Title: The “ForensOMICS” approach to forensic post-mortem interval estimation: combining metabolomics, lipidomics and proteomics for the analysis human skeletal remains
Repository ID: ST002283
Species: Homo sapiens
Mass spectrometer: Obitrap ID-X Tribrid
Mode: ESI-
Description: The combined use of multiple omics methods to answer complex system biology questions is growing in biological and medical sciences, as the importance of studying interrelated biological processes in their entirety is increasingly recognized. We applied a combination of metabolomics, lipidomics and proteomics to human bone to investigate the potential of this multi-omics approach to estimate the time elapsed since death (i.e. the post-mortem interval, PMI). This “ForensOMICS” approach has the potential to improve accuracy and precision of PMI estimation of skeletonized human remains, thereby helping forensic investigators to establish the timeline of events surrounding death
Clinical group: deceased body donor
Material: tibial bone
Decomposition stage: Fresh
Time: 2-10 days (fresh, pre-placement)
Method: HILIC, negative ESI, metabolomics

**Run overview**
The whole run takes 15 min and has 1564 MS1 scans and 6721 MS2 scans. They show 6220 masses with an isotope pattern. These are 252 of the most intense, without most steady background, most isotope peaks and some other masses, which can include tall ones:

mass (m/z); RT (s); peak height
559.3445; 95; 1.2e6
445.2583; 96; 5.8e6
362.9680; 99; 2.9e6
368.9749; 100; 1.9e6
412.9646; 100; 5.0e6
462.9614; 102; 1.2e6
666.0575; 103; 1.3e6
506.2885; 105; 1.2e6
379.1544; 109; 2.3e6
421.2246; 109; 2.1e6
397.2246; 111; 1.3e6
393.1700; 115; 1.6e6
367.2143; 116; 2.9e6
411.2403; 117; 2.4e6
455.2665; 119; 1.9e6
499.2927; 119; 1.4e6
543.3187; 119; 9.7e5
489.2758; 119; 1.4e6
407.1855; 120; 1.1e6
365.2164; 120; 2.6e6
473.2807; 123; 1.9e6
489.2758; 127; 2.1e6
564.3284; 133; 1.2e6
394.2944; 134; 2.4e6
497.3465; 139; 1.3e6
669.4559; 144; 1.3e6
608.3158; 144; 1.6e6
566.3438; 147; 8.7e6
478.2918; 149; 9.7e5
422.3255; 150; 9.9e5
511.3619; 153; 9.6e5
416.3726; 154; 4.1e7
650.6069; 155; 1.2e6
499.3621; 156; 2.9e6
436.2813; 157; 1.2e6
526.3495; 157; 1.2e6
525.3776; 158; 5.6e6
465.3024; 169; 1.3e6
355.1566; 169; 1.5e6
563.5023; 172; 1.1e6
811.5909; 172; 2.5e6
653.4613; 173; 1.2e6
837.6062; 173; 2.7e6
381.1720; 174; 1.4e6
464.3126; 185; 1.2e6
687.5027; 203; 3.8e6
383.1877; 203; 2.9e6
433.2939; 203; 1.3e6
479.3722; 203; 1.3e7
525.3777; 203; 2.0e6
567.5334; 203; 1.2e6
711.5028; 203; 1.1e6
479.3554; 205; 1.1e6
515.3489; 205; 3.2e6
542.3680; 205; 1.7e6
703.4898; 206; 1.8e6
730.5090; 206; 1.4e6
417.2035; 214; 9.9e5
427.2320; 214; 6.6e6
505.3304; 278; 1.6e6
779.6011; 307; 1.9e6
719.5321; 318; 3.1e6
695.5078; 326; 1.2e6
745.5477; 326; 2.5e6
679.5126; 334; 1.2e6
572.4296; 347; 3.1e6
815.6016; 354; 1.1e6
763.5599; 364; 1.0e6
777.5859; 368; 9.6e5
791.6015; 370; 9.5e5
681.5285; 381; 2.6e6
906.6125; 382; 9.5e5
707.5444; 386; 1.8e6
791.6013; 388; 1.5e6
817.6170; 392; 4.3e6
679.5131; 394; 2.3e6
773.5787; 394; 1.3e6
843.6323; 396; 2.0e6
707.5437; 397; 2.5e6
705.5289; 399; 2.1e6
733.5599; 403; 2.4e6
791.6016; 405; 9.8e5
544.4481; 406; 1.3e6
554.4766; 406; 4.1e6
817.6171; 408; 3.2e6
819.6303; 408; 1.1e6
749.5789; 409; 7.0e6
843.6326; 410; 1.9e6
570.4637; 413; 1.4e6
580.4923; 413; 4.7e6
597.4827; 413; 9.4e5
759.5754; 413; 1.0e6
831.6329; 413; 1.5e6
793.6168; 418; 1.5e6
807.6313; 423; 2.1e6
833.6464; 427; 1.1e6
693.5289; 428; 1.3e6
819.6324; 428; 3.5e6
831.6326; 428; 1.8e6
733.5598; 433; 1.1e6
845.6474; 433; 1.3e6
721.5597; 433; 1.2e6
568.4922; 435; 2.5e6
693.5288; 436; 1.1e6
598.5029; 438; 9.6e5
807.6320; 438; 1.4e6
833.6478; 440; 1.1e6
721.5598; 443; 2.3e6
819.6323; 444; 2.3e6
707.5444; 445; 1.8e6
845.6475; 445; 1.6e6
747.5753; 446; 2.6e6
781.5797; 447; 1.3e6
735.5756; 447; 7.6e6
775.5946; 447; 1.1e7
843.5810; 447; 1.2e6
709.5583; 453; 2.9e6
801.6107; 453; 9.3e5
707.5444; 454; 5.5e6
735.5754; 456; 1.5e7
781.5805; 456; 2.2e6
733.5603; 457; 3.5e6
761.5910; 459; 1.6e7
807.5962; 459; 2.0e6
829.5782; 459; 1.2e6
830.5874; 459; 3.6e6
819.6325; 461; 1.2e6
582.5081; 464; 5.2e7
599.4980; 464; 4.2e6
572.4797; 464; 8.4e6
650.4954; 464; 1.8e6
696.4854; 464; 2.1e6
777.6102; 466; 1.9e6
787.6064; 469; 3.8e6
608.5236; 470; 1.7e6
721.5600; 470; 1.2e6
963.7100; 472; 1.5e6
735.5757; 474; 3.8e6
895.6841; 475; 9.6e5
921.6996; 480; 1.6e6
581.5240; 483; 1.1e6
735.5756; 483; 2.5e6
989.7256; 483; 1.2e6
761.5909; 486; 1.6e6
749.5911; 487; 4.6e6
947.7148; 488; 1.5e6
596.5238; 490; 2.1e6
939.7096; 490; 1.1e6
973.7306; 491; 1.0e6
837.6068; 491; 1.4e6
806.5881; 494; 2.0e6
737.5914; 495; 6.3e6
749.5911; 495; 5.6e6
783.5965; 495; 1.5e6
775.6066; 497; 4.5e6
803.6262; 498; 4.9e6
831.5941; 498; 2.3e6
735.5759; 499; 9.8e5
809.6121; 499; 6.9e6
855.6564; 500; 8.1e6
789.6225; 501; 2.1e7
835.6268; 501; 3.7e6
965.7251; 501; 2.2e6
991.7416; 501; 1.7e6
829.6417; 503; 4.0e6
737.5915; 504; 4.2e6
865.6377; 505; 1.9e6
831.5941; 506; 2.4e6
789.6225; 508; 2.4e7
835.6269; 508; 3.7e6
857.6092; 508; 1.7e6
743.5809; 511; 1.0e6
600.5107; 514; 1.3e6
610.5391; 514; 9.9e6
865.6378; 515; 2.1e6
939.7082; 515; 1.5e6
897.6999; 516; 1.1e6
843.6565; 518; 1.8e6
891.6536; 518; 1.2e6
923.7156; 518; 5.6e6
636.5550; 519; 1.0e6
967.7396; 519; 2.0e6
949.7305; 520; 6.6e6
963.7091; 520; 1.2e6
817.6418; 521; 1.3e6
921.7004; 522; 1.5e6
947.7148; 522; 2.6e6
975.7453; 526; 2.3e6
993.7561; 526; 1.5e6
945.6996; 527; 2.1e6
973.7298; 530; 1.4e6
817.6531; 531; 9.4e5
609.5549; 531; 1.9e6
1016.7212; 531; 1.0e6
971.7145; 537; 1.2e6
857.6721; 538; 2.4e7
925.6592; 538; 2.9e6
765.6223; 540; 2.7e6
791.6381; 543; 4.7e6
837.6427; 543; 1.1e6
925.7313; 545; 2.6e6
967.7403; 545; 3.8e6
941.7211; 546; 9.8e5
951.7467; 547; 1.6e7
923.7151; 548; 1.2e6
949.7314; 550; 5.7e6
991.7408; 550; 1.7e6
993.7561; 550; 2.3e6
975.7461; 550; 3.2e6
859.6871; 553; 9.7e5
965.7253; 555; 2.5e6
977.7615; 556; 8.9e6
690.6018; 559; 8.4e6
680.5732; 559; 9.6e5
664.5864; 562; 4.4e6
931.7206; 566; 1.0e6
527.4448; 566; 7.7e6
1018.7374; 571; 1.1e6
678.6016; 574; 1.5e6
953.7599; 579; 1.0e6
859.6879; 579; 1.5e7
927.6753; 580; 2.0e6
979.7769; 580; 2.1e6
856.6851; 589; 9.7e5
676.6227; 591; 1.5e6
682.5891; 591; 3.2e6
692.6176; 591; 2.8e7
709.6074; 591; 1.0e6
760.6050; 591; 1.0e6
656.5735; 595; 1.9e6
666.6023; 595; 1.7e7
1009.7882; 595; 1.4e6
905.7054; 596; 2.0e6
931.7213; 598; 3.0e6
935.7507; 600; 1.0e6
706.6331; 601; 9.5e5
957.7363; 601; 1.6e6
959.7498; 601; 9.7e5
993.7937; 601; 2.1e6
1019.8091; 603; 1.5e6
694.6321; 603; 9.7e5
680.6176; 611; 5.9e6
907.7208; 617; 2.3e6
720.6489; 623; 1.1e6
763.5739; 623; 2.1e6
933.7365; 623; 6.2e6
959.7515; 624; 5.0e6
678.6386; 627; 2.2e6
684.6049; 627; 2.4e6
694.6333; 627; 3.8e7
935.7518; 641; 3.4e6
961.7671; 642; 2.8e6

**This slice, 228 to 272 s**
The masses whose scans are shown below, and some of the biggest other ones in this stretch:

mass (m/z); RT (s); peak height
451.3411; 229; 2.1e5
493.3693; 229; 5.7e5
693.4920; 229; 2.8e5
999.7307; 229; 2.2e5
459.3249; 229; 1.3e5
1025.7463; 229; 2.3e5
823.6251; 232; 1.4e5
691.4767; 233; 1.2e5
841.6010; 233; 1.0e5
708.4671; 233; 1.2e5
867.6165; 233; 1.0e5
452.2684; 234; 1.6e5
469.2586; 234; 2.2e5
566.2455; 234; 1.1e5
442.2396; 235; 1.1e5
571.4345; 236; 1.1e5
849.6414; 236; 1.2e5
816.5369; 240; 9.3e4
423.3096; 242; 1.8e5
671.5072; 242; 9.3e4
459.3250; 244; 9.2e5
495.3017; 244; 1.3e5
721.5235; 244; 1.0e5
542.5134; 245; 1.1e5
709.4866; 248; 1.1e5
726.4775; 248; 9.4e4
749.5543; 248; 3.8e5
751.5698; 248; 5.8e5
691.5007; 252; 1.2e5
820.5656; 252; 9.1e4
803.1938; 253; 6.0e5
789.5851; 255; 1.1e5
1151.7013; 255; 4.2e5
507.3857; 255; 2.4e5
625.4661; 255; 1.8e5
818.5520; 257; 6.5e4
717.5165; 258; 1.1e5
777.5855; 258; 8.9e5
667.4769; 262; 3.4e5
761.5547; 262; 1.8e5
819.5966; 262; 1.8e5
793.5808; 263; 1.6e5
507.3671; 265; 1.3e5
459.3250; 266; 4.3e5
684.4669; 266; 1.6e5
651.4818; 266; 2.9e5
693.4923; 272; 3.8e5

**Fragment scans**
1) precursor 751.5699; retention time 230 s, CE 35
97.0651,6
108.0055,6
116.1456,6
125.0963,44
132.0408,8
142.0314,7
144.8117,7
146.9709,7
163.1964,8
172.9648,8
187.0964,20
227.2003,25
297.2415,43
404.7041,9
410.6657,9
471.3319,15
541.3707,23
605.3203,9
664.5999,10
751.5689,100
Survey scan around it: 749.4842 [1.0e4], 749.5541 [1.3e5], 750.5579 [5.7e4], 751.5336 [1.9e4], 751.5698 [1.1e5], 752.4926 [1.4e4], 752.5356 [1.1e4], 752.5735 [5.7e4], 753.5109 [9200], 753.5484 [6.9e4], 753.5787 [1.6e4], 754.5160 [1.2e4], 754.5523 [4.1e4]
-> Ion C44H79O9-, likely [M-H]- of C44H80O9; structure open. This scan alone may not settle the call. Estimated probability 0.88.
Peak assignments:
- 97.0651 C6H9O-
- 125.0963 C8H13O-
- 187.0964 C9H15O4-
- 227.2003 C14H27O2-
- 297.2415 C18H33O3-
- 471.3319 C26H47O7-
- 541.3707 C30H53O8-
- 751.5689 C44H79O9- precursor

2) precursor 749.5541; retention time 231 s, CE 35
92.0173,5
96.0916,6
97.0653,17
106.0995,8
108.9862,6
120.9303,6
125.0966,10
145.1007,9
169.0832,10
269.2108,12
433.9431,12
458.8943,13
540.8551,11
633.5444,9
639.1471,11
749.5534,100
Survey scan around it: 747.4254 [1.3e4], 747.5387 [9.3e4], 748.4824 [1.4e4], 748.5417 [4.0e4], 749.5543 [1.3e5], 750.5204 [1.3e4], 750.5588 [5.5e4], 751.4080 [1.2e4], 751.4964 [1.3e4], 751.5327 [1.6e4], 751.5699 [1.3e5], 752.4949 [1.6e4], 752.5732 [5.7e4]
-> Tentative composition C44H77O9-. Another ion of the same compound would help confirm this.

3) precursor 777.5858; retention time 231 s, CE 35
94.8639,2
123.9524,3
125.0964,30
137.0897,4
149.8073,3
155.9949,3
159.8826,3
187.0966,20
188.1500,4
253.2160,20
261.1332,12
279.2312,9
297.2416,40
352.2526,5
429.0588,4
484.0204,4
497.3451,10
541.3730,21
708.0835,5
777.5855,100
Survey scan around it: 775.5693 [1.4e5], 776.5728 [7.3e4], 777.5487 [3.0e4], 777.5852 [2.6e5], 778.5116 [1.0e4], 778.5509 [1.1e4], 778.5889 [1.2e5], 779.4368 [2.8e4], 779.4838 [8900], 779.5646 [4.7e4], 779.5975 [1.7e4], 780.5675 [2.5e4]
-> Tentative composition C46H81O9-. Estimated probability 0.89.
Peak assignments:
- 125.0964 C8H13O-
- 187.0966 C9H15O4-
- 253.2160 C16H29O2-
- 261.1332 C12H21O6-
- 279.2312 C18H31O2-
- 297.2416 C18H33O3-
- 497.3451 C28H49O7-
- 541.3730 C30H53O8-
- 777.5855 C46H81O9- precursor

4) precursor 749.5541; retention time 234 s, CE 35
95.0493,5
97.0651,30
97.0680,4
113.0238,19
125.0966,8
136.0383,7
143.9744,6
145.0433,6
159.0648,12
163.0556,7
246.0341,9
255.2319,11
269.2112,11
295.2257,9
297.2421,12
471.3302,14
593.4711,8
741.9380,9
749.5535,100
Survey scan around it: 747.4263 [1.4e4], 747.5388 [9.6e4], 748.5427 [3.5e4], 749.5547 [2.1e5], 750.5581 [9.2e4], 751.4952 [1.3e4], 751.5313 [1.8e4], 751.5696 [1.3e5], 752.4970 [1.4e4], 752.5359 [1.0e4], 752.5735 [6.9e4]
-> Candidate ion formulas, none certain: C39H77N2O11- 0.13. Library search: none.

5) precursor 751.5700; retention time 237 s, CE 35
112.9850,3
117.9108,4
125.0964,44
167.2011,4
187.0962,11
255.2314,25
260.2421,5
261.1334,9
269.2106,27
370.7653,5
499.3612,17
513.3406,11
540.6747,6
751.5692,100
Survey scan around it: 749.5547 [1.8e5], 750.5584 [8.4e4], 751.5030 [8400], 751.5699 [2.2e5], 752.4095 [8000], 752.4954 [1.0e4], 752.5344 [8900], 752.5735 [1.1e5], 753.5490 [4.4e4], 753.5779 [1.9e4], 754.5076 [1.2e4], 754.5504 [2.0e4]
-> Ion C44H79O9-, likely [M-H]- of C44H80O9; structure open. Estimated probability 0.91.
Peak assignments:
- 125.0964 C8H13O-
- 187.0962 C9H15O4-
- 255.2314 C16H31O2-
- 261.1334 C12H21O6-
- 269.2106 C16H29O3-
- 499.3612 C28H51O7-
- 513.3406 C28H49O8-
- 751.5692 C44H79O9- precursor

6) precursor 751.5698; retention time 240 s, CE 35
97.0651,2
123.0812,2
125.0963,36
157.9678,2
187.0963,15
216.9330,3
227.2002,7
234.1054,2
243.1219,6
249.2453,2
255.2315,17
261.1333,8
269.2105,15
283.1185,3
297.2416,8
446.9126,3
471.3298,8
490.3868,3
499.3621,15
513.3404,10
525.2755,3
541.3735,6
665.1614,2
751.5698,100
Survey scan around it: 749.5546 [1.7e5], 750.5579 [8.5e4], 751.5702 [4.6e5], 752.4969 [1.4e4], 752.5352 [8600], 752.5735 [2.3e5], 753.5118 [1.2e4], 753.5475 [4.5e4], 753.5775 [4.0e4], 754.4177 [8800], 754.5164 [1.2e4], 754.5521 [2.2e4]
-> Ion C44H79O9-, likely [M-H]- of C44H80O9; structure open. Estimated probability 0.94.
Peak assignments:
- 97.0651 C6H9O-
- 123.0812 C8H11O-
- 125.0963 C8H13O-
- 187.0963 C9H15O4-
- 227.2002 C14H27O2-
- 243.1219 C12H19O5-
- 255.2315 C16H31O2-
- 261.1333 C12H21O6-
- 269.2105 C16H29O3-
- 283.1185 C14H19O6-
- 297.2416 C18H33O3-
- 471.3298 C26H47O7-
- 499.3621 C28H51O7-
- 513.3404 C28H49O8-
- 541.3735 C30H53O8-
- 751.5698 C44H79O9- precursor

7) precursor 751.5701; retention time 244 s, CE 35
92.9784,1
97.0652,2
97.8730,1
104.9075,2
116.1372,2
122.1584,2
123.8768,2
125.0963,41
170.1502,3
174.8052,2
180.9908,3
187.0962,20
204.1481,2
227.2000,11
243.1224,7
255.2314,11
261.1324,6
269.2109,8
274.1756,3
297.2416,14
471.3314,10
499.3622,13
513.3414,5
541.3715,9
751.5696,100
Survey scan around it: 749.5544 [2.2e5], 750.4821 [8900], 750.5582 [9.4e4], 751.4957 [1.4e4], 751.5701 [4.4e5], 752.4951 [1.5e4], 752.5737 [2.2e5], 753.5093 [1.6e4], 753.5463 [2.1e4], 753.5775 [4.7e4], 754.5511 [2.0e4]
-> Ion C44H79O9-, likely [M-H]- of C44H80O9; structure open. Estimated probability 0.94.
Peak assignments:
- 97.0652 C6H9O-
- 125.0963 C8H13O-
- 187.0962 C9H15O4-
- 227.2000 C14H27O2-
- 243.1224 C12H19O5-
- 255.2314 C16H31O2-
- 261.1324 C12H21O6-
- 269.2109 C16H29O3-
- 297.2416 C18H33O3-
- 471.3314 C26H47O7-
- 499.3622 C28H51O7-
- 513.3414 C28H49O8-
- 541.3715 C30H53O8-
- 751.5696 C44H79O9- precursor

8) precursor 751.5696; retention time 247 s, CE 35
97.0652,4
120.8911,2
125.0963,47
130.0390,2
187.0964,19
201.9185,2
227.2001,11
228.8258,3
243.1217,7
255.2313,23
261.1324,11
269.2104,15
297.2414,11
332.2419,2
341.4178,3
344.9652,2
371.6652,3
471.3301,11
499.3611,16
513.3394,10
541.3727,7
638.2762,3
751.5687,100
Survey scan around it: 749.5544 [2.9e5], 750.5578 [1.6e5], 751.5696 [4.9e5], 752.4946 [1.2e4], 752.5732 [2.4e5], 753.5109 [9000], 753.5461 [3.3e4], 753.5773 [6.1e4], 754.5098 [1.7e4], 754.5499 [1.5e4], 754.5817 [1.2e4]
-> Ion C44H79O9-, likely [M-H]- of C44H80O9; structure open. Estimated probability 0.95.
Peak assignments:
- 97.0652 C6H9O-
- 125.0963 C8H13O-
- 187.0964 C9H15O4-
- 227.2001 C14H27O2-
- 243.1217 C12H19O5-
- 255.2313 C16H31O2-
- 261.1324 C12H21O6-
- 269.2104 C16H29O3-
- 297.2414 C18H33O3-
- 471.3301 C26H47O7-
- 499.3611 C28H51O7-
- 513.3394 C28H49O8-
- 541.3727 C30H53O8-
- 751.5687 C44H79O9- precursor

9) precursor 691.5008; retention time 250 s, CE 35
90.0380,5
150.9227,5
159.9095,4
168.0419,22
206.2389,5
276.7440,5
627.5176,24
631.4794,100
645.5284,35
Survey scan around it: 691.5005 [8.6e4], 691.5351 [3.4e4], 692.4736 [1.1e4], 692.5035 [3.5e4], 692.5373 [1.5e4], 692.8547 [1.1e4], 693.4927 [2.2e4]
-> sphingomyelin; SM 30:1;O2; C35H71N2O6P; [M+HCOO]-.
Peak assignments:
- 168.0419 C4H11NO4P-
- 631.4794 C34H68N2O6P- (loss of C2H4O2)

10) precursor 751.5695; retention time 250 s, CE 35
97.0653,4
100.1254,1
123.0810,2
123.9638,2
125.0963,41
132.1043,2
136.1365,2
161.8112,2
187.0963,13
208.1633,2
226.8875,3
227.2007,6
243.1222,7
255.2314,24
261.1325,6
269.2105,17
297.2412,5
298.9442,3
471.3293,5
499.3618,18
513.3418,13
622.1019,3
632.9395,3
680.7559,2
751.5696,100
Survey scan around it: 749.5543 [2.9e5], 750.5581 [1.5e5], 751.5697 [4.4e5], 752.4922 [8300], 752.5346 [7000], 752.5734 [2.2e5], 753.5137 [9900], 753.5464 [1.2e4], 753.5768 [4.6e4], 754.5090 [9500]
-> Ion C44H79O9-, likely [M-H]- of C44H80O9; structure open. Estimated probability 0.94.
Peak assignments:
- 97.0653 C6H9O-
- 123.0810 C8H11O-
- 125.0963 C8H13O-
- 187.0963 C9H15O4-
- 227.2007 C14H27O2-
- 243.1222 C12H19O5-
- 255.2314 C16H31O2-
- 261.1325 C12H21O6-
- 269.2105 C16H29O3-
- 297.2412 C18H33O3-
- 471.3293 C26H47O7-
- 499.3618 C28H51O7-
- 513.3418 C28H49O8-
- 751.5696 C44H79O9- precursor

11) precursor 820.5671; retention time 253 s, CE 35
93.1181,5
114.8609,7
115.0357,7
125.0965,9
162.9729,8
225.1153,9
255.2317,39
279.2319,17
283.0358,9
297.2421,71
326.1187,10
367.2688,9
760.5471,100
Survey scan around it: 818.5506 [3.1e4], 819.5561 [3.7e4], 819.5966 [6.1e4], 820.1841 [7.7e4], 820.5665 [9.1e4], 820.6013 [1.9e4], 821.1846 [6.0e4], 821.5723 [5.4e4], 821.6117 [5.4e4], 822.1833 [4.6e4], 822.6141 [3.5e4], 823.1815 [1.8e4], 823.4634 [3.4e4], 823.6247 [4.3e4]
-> A weak lead: PC 34:1;O, C42H82NO9P, [M+HCOO]-. Estimated probability 0.64. The spectrum may be mixed.
Peak assignments:
- 125.0965 C8H13O-
- 255.2317 C16H31O2-
- 279.2319 C18H31O2-
- 297.2421 C18H33O3-
- 367.2688 C18H39O7-
- 760.5471 C41H79NO9P- (loss of C2H4O2)

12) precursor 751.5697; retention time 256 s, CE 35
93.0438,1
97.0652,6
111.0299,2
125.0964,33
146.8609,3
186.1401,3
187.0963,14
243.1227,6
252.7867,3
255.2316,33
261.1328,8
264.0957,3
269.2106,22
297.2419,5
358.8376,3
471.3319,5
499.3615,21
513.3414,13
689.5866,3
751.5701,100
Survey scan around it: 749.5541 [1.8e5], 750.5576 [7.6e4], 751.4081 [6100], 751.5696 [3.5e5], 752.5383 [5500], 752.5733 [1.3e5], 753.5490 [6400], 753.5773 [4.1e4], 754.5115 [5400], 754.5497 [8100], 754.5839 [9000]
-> Ion C44H79O9-, likely [M-H]- of C44H80O9; structure open. Estimated probability 0.94.
Peak assignments:
- 97.0652 C6H9O-
- 111.0299 C2H7O5-
- 125.0964 C8H13O-
- 187.0963 C9H15O4-
- 243.1227 C12H19O5-
- 255.2316 C16H31O2-
- 261.1328 C12H21O6-
- 269.2106 C16H29O3-
- 297.2419 C18H33O3-
- 471.3319 C26H47O7-
- 499.3615 C28H51O7-
- 513.3414 C28H49O8-
- 751.5701 C44H79O9- precursor

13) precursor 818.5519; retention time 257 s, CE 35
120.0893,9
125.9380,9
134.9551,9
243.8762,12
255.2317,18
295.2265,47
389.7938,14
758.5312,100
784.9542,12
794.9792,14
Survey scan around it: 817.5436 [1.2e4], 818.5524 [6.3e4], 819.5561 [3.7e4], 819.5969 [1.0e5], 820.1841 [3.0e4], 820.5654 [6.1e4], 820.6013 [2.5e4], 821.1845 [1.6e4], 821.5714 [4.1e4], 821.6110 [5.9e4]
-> Composition C43H81NO11P-; not identified further. Estimated probability 0.94. Likely class: Glycerophospholipids. This scan alone may not settle the call.
Peak assignments:
- 255.2317 C16H31O2-
- 295.2265 C18H31O3-
- 758.5312 C41H77NO9P- (loss of C2H4O2)

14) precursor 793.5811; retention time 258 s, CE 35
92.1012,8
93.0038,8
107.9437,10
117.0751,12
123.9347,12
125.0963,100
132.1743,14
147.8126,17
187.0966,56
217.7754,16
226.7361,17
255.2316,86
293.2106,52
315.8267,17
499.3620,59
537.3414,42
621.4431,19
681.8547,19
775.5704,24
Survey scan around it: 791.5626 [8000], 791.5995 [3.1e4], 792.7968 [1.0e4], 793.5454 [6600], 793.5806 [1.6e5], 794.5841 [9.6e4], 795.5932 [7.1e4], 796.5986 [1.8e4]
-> Composition C46H81O10-; not identified further. Estimated probability 0.96. Likely class: Glycerolipids.
Peak assignments:
- 125.0963 C8H13O-
- 187.0966 C9H15O4-
- 255.2316 C16H31O2-
- 293.2106 C18H29O3-
- 499.3620 C28H51O7-
- 537.3414 C30H49O8-
- 775.5704 C46H79O9- (loss of H2O)

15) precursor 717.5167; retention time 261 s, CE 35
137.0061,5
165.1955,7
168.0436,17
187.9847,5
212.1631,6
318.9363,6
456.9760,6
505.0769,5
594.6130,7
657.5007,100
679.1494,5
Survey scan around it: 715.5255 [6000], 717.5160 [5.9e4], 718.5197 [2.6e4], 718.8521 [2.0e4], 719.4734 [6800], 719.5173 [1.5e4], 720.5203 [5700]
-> Lipid: SM 32:2;O2 (C37H73N2O6P, [M+HCOO]-).
Peak assignments:
- 212.1631 C12H22NO2-

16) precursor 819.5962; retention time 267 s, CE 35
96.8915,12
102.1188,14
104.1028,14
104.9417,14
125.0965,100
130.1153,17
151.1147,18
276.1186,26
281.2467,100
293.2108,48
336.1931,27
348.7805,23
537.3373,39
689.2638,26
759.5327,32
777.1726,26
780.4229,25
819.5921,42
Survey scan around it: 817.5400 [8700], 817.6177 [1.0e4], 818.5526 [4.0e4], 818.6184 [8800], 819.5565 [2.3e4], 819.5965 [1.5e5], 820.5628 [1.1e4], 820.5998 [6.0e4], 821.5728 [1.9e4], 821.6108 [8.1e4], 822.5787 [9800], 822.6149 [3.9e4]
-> Tentative composition C48H83O10-.
Peak assignments:
- 125.0965 C8H13O-
- 281.2467 C18H33O2-
- 293.2108 C18H29O3-
- 537.3373 C30H49O8-
- 759.5327 C45H75O9- (loss of C3H8O)
- 819.5921 C48H83O10- precursor

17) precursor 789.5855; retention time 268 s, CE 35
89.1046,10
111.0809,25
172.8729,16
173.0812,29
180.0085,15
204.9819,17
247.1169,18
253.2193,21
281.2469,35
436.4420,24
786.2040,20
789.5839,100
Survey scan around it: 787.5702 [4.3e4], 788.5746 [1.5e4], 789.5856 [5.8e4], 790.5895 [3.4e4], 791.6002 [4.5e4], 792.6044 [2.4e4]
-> Tentative composition C47H81O9-. This scan alone may not settle the call.

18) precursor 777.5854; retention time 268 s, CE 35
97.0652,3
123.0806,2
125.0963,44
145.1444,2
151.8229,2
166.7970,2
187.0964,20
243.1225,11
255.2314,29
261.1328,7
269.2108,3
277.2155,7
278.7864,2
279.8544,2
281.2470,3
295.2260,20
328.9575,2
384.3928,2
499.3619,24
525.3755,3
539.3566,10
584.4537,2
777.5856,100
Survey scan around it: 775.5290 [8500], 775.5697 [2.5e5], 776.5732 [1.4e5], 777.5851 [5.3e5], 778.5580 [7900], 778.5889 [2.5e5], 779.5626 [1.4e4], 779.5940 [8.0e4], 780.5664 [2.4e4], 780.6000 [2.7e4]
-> Tentative composition C46H81O9-.
Peak assignments:
- 97.0652 C6H9O-
- 123.0806 C8H11O-
- 125.0963 C8H13O-
- 187.0964 C9H15O4-
- 243.1225 C12H19O5-
- 255.2314 C16H31O2-
- 261.1328 C12H21O6-
- 269.2108 C16H29O3-
- 277.2155 C18H29O2-
- 281.2470 C18H33O2-
- 295.2260 C18H31O3-
- 499.3619 C28H51O7-
- 525.3755 C30H53O7-
- 539.3566 C30H51O8-
- 777.5856 C46H81O9- precursor

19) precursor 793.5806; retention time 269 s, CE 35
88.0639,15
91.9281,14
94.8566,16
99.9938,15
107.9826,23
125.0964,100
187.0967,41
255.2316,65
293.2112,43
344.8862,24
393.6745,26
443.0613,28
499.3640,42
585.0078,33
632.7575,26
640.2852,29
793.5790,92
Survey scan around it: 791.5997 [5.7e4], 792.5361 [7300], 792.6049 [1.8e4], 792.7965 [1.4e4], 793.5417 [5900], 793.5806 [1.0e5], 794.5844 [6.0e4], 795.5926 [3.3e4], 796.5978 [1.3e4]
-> Ion C46H81O10-, likely [M-H]- of C46H82O10; structure open. Estimated probability 0.82. Likely class: Glycerolipids. This scan alone may not settle the call.
Peak assignments:
- 125.0964 C8H13O-
- 187.0967 C9H15O4-
- 255.2316 C16H31O2-
- 293.2112 C18H29O3-
- 499.3640 C28H51O7-
- 793.5790 C46H81O10- precursor

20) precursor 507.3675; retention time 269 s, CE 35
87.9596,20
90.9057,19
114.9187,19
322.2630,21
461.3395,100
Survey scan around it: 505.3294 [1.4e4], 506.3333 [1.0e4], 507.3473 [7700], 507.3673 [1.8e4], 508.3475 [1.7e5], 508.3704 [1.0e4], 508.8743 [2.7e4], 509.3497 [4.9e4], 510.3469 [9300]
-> Composition C30H51O6-; not identified further. This scan alone may not settle the call. Much of the strong signal is not assigned to this ion.

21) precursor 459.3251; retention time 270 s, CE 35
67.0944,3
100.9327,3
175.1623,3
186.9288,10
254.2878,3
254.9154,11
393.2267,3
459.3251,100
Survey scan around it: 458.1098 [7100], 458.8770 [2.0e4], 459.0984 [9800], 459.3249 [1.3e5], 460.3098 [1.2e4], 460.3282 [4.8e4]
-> Tentative composition C32H43O2-. Another ion of the same compound would help confirm this.

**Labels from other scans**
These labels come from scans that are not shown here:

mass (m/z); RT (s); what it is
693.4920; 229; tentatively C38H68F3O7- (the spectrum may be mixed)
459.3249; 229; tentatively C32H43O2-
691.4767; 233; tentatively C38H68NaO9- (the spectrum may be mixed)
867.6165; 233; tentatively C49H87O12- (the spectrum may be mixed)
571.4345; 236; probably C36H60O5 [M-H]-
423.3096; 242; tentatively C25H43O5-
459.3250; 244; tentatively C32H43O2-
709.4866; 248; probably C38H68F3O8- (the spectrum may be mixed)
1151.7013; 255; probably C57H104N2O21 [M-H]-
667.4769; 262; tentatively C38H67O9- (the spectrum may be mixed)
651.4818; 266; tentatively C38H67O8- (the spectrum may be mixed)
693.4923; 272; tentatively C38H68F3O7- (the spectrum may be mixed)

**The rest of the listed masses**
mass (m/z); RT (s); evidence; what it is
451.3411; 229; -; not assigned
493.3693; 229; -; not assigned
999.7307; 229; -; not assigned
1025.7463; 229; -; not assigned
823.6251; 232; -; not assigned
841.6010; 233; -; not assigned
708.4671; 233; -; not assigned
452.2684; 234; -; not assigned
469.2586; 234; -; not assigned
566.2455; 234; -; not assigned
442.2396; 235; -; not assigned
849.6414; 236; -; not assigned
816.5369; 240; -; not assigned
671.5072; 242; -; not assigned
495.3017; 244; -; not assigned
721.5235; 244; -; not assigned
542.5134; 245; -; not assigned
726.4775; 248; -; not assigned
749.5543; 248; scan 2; tentatively C44H77O9-
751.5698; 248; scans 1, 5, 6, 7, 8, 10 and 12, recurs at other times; probably C44H80O9 [M-H]- (perhaps background, or a peak's tail)
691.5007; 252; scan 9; SM 30:1;O2, C35H71N2O6P [M+HCOO]-
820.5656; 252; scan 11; tentatively PC 34:1;O, C42H82NO9P [M+HCOO]- (the spectrum may be mixed)
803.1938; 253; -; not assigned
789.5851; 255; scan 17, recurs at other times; tentatively C47H81O9- (perhaps background, or a peak's tail)
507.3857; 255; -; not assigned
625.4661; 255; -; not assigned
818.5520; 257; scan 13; probably C43H81NO11P-
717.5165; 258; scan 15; SM 32:2;O2, C37H73N2O6P [M+HCOO]-
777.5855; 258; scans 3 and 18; tentatively C46H81O9-
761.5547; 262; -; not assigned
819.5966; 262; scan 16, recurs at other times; tentatively C48H83O10- (perhaps background, or a peak's tail)
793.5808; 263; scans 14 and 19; probably C46H82O10 [M-H]-
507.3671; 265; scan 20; probably C30H51O6- (the spectrum may be mixed)
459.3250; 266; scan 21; tentatively C32H43O2-
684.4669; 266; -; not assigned